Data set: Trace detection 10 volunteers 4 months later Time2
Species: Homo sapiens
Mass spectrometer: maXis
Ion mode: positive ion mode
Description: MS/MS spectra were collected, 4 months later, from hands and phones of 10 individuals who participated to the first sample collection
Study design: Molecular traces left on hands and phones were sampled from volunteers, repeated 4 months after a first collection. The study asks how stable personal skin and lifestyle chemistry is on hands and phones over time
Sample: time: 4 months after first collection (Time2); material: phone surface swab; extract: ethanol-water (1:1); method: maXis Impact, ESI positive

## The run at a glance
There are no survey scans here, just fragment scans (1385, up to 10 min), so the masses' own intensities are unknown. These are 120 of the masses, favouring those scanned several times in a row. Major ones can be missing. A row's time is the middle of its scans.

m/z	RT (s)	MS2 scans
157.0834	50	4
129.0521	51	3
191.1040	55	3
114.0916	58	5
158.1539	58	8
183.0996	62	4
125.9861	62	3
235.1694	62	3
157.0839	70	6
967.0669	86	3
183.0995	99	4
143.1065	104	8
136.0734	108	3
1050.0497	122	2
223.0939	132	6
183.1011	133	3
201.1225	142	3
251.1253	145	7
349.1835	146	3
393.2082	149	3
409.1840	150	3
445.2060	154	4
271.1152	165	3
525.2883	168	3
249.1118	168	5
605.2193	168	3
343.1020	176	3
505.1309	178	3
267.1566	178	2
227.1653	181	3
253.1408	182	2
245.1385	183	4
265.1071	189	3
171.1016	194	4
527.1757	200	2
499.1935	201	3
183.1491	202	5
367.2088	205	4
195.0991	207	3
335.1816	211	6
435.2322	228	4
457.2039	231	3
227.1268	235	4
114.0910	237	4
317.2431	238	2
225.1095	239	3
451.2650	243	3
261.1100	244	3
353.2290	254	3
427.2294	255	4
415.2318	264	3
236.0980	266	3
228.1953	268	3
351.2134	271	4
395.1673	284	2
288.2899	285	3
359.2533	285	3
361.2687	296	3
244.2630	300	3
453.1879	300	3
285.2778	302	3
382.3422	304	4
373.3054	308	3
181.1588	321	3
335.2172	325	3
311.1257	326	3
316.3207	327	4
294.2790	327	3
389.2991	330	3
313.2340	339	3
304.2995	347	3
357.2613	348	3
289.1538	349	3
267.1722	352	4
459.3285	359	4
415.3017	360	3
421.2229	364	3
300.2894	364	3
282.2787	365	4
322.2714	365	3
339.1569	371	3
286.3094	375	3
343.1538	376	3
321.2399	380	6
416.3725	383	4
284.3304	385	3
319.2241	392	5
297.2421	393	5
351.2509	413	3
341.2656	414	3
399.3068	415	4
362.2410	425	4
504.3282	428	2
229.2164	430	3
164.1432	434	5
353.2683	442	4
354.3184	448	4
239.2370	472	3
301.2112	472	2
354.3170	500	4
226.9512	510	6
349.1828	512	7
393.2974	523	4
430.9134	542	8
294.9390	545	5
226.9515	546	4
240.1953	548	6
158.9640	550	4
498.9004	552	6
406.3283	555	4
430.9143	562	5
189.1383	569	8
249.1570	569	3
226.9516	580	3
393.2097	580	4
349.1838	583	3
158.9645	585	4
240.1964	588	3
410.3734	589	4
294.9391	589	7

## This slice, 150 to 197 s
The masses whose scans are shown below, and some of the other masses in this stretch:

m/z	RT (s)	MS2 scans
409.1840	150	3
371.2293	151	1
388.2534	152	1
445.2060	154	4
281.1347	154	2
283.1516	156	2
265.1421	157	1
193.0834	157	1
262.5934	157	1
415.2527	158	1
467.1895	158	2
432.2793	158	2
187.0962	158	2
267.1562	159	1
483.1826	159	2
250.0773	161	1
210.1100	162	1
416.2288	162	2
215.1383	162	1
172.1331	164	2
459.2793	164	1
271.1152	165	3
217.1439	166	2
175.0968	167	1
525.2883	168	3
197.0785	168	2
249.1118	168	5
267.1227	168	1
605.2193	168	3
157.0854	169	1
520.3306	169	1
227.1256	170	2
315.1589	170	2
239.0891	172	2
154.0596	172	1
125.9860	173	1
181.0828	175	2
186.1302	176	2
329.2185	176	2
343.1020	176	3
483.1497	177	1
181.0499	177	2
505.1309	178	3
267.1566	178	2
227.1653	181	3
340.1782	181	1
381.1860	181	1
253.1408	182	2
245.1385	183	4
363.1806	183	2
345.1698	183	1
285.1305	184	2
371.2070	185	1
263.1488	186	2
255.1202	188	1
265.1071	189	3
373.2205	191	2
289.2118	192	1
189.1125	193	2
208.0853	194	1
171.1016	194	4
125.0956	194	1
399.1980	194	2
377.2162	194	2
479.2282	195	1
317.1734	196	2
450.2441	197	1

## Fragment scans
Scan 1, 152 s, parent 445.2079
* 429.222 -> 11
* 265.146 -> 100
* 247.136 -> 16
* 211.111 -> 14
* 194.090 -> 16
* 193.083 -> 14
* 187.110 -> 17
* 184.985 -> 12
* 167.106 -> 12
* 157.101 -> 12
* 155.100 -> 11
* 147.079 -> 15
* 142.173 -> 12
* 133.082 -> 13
C21H33O10+; most likely C21H32O10 as [M+H]+. No structure assigned. Confidence 0.70.
Candidates for C21H32O10 [M+H]+, with the chance of each:
  0.21 dihydrophaseic acid 4-O-glucoside, CC(C=CC1(O)C2(C)COC1(C)CC(OC1OC(CO)C(O)C(O)C1O)C2)=CC(=O)O
  0.79 something else
Assigned peaks:
  m/z 265.146 C15H21O4+
  m/z 211.111 C15H15O+
  m/z 193.083 C11H13O3+
  m/z 187.110 C13H15O+
  m/z 167.106 C10H15O2+
  m/z 157.101 C12H13+
  m/z 147.079 C10H11O+

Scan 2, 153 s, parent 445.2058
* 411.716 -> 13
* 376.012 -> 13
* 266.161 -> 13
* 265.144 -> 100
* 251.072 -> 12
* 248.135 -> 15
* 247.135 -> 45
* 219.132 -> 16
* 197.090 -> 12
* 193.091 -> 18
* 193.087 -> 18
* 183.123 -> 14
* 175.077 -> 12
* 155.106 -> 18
[M+H]+ of C21H32O10; probably dihydrophaseic acid 4-O-glucoside, CC(C=CC1(O)C2(C)COC1(C)CC(OC1OC(CO)C(O)C(O)C1O)C2)=CC(=O)O or a near isomer. Confidence 0.71.
Assigned peaks:
  m/z 265.144 C15H21O4+
  m/z 247.135 C15H19O3+
  m/z 193.087 C11H13O3+
  m/z 175.077 C11H11O2+
  m/z 155.106 C9H15O2+

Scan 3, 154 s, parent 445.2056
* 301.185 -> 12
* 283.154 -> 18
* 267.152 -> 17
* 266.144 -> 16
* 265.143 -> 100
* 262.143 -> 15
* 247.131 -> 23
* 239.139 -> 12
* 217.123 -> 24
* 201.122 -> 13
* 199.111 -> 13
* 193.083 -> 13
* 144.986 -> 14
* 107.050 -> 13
Ion formula probably C21H33O10+. Confidence 0.79.
Candidates for C21H32O10 [M+H]+, with the chance of each:
  0.18 dihydrophaseic acid 4-O-glucoside, CC(C=CC1(O)C2(C)COC1(C)CC(OC1OC(CO)C(O)C(O)C1O)C2)=CC(=O)O
  0.04 CC1C2(O)OC34CCC(C)C3(CC(=O)OCC14C)C2OC1OC(CO)C(O)C(O)C1O
  0.78 something else
Assigned peaks:
  m/z 283.154 C15H23O5+
  m/z 265.143 C15H21O4+
  m/z 247.131 C15H19O3+
  m/z 217.123 C14H17O2+
  m/z 199.111 C14H15O+
  m/z 107.050 C7H7O+

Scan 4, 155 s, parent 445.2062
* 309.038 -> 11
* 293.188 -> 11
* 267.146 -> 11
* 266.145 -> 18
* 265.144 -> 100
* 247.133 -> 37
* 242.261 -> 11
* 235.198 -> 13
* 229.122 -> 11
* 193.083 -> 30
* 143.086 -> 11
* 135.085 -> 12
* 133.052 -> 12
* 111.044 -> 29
[M+H]+ of C21H32O10; a weak lead is dihydrophaseic acid 4-O-glucoside, CC(C=CC1(O)C2(C)COC1(C)CC(OC1OC(CO)C(O)C(O)C1O)C2)=CC(=O)O or something close to it. Confidence 0.63.
Assigned peaks:
  m/z 265.144 C15H21O4+
  m/z 247.133 C15H19O3+
  m/z 229.122 C15H17O2+
  m/z 143.086 C11H11+
  m/z 111.044 C6H7O2+

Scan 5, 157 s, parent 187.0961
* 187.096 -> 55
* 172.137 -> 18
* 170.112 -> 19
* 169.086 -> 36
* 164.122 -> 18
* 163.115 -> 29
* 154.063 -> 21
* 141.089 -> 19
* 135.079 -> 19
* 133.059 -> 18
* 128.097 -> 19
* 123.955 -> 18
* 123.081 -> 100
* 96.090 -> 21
Ion formula probably C9H15O4+. Much of the strong signal is not assigned to this ion.

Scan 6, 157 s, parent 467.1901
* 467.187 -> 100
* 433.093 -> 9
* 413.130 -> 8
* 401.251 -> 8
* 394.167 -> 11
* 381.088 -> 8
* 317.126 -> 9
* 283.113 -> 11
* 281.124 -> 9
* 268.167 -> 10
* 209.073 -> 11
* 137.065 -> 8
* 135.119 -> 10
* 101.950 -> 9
Elutes with scan 2, and together they fit one molecule, C21H32O10, as [M+H]+ there and [M+Na]+ here. So this ion is probably C21H32NaO10+.

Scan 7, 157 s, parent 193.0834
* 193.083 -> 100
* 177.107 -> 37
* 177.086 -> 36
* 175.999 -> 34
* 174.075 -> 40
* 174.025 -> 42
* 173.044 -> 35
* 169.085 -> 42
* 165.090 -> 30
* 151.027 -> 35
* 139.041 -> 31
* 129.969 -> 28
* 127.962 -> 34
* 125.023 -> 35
Ion formula probably C9H14NaO3+. Another ion of the same compound would help confirm this. Much of the strong signal is not assigned to this ion.

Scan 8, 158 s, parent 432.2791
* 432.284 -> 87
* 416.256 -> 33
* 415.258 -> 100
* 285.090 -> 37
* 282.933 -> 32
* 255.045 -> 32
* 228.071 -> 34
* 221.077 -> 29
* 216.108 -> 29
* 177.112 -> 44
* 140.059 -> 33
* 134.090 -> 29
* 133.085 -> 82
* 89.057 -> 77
Ion formula probably C18H42NO10+. A better scan would help confirm this. Much of the strong signal is not assigned to this ion.

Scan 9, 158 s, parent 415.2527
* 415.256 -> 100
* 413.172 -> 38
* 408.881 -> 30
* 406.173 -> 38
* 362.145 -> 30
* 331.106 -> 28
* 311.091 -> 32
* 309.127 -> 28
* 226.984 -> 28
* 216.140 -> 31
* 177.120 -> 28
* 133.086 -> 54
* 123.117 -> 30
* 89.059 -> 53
Ion formula probably C18H39O10+. A better scan would help confirm this. Much of the strong signal is not assigned to this ion.

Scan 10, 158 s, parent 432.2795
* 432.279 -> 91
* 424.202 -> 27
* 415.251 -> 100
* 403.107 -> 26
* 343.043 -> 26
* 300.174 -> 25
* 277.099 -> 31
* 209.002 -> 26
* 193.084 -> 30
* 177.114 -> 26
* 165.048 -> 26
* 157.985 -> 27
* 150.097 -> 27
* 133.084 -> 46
Ion formula probably C18H42NO10+. A better scan would help confirm this.

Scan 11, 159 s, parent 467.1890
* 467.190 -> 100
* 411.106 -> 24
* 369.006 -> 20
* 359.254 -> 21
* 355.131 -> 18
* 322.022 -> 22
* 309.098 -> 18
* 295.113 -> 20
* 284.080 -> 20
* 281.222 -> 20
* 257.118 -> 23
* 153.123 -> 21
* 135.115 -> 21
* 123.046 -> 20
Comes out with scan 2, and together they fit one molecule, C21H32O10, as [M+H]+ there and [M+Na]+ here. That would make the ion C21H32NaO10+.

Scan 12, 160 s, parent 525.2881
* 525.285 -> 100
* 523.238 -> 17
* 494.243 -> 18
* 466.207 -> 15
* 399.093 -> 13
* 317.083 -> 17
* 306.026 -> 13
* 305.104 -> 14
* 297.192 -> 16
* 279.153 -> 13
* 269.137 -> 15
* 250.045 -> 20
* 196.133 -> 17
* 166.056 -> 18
Likely undecaethylene glycol, OCCOCCOCCOCCOCCOCCOCCOCCOCCOCCOCCO (C22H46O12, [M+Na]+). Another ion of the same compound would help confirm this. Confidence 0.73.
Assigned peaks:
  m/z 525.285 C22H46NaO12+ precursor
  m/z 305.104 C9H21O11+
  m/z 297.192 C13H29O7+ (piece *COCCOCCOCCOCCOCCOCCO)

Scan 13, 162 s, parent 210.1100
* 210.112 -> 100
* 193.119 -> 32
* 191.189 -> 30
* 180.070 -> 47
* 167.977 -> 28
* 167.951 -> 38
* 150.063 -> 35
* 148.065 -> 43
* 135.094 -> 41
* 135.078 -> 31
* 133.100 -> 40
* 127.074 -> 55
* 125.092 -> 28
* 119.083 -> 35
Ion formula probably C9H17NNaO3+. Another ion of the same compound would help confirm this.

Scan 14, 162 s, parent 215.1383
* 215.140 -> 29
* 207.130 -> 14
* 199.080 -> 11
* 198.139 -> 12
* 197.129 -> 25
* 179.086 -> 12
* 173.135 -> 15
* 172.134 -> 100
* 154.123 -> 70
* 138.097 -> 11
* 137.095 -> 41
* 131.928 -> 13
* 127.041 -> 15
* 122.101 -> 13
Ion formula probably C10H19N2O3+. Confidence 0.69.
Assigned peaks:
  m/z 215.140 C10H19N2O3+ precursor
  m/z 197.129 C10H17N2O2+ (loss of H2O)
  m/z 172.134 C9H18NO2+ (loss of HNCO)
  m/z 154.123 C9H16NO+ (loss of CH3NO2)
  m/z 137.095 C9H13O+ (loss of CH6N2O2)
  m/z 127.041 C6H7O3+ (loss of C4H12N2)

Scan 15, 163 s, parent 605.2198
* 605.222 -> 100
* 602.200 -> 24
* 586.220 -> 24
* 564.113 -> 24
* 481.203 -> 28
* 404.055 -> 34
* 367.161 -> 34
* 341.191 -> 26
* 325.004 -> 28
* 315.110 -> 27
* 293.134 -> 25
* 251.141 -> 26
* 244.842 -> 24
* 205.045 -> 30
Ion formula probably C28H38NaO13+. A better scan would help confirm this. Confidence 0.81.
Assigned peaks:
  m/z 605.222 C28H38NaO13+ precursor
  m/z 367.161 C15H27O10+
  m/z 315.110 C14H19O8+
  m/z 205.045 C9H10NaO4+

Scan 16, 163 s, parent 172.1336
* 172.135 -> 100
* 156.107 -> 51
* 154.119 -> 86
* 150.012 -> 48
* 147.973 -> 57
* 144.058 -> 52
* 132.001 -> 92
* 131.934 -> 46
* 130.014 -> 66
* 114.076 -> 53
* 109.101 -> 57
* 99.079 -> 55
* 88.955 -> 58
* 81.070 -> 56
Ion formula probably C9H18NO2+. Much of the strong signal is not assigned to this ion.

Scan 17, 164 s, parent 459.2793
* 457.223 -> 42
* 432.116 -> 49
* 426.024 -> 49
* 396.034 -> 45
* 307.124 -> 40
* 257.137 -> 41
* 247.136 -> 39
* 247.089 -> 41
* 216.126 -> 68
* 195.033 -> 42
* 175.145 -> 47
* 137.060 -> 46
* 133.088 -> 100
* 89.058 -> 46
The ion is C20H43O11+. A better scan would help confirm this. Much of the strong signal is not assigned to this ion.

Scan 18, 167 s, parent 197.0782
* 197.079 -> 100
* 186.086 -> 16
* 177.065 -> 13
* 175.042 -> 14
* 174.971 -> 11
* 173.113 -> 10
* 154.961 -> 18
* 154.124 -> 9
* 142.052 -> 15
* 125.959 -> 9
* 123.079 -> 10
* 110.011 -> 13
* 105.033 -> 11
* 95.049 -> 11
Ion formula probably C10H13O4+. A better scan would help confirm this.

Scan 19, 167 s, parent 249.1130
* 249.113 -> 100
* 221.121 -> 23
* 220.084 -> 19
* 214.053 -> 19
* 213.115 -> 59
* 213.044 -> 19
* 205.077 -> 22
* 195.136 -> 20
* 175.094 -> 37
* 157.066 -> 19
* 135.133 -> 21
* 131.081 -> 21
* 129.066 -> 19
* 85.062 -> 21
Ion formula probably C14H17O4+. A better scan would help confirm this. Much of the strong signal is not assigned to this ion.

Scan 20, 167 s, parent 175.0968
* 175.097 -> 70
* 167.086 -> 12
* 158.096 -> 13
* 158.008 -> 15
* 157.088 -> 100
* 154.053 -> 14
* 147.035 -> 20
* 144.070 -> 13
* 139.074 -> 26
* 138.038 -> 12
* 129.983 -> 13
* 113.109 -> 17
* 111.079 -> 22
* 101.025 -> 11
Ion formula probably C8H15O4+. A better scan would help confirm this.

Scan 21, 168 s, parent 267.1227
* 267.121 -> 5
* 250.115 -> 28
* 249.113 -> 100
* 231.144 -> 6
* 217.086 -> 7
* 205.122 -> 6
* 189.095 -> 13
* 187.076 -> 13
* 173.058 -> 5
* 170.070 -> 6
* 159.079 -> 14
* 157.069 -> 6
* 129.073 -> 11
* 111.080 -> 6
The ion is C14H19O5+. Confidence 0.90.
Candidates for C14H18O5 [M+H]+, with the chance of each:
  0.10 3-methoxyl-botryosphaerone D, CCc1c(OC)cc2c(c1O)C(=O)CC(OC)C2O
  0.06 COc1cc2c(c(O)c1C(C)OC)C(=O)CCC2O
  0.84 something else
Assigned peaks:
  m/z 267.121 C14H19O5+ precursor
  m/z 249.113 C14H17O4+ (loss of H2O)
  m/z 217.086 C13H13O3+
  m/z 205.122 C13H17O2+ (loss of CH2O3)
  m/z 187.076 C12H11O2+
  m/z 173.058 C11H9O2+
  m/z 159.079 C11H11O+
  m/z 111.080 C7H11O+

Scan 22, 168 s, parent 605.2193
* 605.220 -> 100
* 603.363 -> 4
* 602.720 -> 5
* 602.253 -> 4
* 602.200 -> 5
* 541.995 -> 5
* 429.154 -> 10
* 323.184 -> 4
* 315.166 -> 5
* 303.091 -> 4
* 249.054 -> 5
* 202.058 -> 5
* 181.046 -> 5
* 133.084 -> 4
Ion formula probably C28H38NaO13+. Confidence 0.85.
Assigned peaks:
  m/z 605.220 C28H38NaO13+ precursor
  m/z 315.166 C12H27O9+
  m/z 303.091 C9H19O11+
  m/z 181.046 C7H10NaO4+
  m/z 133.084 C6H13O3+

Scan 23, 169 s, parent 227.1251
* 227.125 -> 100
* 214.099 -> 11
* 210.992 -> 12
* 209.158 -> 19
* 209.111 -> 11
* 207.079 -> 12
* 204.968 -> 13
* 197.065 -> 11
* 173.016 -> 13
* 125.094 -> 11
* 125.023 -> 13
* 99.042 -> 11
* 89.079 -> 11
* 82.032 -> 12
The ion is C10H20NaO4+. Another ion of the same compound would help confirm this.

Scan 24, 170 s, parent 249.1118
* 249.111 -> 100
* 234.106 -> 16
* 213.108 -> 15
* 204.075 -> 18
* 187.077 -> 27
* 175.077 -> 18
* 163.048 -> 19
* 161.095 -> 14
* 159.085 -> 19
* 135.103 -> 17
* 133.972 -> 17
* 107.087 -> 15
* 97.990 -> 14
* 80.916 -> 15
Ion formula probably C14H17O4+. A better scan would help confirm this. Much of the strong signal is not assigned to this ion.

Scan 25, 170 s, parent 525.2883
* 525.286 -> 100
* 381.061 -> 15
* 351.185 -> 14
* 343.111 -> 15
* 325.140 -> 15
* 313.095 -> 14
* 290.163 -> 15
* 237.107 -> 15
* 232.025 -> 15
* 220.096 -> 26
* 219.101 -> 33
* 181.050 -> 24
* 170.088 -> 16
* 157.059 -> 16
Ion formula probably C22H46NaO12+. Another ion of the same compound would help confirm this.

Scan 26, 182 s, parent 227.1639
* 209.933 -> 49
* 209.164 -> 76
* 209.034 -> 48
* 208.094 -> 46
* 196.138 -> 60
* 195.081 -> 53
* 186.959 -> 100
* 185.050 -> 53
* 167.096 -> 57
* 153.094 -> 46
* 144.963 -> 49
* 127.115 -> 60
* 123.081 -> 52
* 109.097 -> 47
Ion formula probably C13H23O3+. A better scan would help confirm this. Much of the strong signal is not assigned to this ion.

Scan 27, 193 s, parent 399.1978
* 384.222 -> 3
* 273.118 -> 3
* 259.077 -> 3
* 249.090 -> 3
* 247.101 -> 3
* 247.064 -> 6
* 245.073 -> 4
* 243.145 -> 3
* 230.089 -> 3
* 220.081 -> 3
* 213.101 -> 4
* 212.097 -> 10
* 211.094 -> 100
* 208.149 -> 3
The ion is C18H32NaO8+. Another ion of the same compound would help confirm this. Confidence 0.92.

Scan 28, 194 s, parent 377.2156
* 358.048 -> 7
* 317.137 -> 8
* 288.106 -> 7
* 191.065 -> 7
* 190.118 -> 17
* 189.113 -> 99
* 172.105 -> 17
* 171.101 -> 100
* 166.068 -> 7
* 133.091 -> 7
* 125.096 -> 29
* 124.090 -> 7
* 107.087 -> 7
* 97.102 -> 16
The ion is C18H33O8+. Confidence 0.94.
Assigned peaks:
  m/z 189.113 C9H17O4+
  m/z 171.101 C9H15O3+
  m/z 125.096 C8H13O+
  m/z 107.087 C8H11+
  m/z 97.102 C7H13+

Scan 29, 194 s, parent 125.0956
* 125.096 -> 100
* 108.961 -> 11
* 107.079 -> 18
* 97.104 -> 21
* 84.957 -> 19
Ion formula probably C8H13O+. A better scan would help confirm this.

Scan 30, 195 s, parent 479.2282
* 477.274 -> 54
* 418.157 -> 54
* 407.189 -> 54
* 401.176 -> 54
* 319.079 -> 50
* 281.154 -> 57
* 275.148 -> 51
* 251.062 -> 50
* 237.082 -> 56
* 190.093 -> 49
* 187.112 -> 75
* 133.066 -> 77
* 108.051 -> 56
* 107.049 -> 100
Ion formula probably C25H35O9+. Confidence 0.57.
Assigned peaks:
  m/z 407.189 C25H27O5+
  m/z 401.176 C19H29O9+ (loss of C6H6)
  m/z 319.079 C16H15O7+
  m/z 281.154 C19H21O2+
  m/z 275.148 C13H23O6+
  m/z 187.112 C13H15O+
  m/z 133.066 C9H9O+
  m/z 107.049 C7H7O+

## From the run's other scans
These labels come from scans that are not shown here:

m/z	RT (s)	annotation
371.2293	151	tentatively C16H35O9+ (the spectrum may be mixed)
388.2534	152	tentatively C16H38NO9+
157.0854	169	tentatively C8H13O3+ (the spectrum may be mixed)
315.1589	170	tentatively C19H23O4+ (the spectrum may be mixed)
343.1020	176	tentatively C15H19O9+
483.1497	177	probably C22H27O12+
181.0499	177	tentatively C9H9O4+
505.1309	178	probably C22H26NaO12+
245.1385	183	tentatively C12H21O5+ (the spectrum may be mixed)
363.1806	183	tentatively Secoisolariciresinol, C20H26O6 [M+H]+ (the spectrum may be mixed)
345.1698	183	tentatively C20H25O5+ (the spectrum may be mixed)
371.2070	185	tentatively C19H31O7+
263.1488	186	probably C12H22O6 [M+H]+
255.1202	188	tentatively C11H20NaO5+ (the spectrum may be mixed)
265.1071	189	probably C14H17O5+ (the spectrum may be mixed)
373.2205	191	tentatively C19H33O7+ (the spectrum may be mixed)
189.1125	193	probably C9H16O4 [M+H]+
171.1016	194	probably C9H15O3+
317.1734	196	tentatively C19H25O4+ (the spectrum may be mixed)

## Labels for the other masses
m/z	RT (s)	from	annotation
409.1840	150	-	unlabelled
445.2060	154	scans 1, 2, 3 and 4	likely dihydrophaseic acid 4-O-glucoside or an isomer, C21H32O10 [M+H]+
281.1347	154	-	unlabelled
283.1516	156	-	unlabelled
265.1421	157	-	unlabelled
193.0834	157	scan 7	tentatively C9H14NaO3+ (the spectrum may be mixed)
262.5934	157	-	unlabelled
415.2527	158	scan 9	tentatively C18H39O10+ (the spectrum may be mixed)
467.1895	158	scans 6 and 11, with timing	probably [M+Na]+ of the molecule that gives 445.2060 (likely dihydrophaseic acid 4-O-glucoside or an isomer)
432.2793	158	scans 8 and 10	tentatively C18H42NO10+ (the spectrum may be mixed)
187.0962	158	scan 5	tentatively C9H15O4+ (the spectrum may be mixed)
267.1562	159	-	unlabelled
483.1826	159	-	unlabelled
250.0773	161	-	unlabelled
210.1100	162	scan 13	tentatively C9H17NNaO3+
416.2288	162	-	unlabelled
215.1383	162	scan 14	tentatively C10H19N2O3+
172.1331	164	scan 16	tentatively C9H18NO2+ (the spectrum may be mixed)
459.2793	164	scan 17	probably C20H43O11+ (the spectrum may be mixed)
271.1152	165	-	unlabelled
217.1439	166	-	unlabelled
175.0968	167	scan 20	tentatively C8H15O4+
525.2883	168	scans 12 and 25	likely undecaethylene glycol, C22H46O12 [M+Na]+, usually a lab contaminant
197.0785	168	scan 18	tentatively C10H13O4+
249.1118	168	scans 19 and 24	tentatively C14H17O4+ (the spectrum may be mixed)
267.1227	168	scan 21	C14H19O5+
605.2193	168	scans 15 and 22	tentatively C28H38NaO13+
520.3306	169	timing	probably [M+NH4]+ of the molecule that gives 525.2883 (likely undecaethylene glycol), usually a lab contaminant
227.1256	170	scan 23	probably C10H20NaO4+
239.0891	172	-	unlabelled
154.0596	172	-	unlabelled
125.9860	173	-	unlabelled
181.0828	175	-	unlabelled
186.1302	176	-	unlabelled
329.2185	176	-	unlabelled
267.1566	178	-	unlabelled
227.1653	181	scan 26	tentatively C13H23O3+ (the spectrum may be mixed)
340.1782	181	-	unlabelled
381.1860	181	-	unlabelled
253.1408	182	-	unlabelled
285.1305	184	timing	probably [M+Na]+ of the molecule that gives 263.1488 (C12H22O6)
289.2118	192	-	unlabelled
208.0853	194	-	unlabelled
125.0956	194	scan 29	tentatively C8H13O+
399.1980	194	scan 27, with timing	probably [2M+Na]+ of the molecule that gives 189.1125 (C9H16O4)
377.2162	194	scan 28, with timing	probably [2M+H]+ of the molecule that gives 189.1125 (C9H16O4)
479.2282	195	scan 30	tentatively C25H35O9+
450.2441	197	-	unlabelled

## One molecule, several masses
- At 154 s, 2 masses probably come from one molecule, likely dihydrophaseic acid 4-O-glucoside or an isomer (C21H32O10): 445.2060 [M+H]+ and 467.1895 [M+Na]+.
- At 168 s, 2 masses probably come from one molecule, likely undecaethylene glycol (C22H46O12), usually a lab contaminant: 525.2883 [M+Na]+ and 520.3306 [M+NH4]+.
- At 186 s, 2 masses probably come from one molecule, C12H22O6: 263.1488 [M+H]+ and 285.1305 [M+Na]+.
- At 193 s, 3 masses probably come from one molecule, C9H16O4: 189.1125 [M+H]+, 377.2162 [2M+H]+ and 399.1980 [2M+Na]+.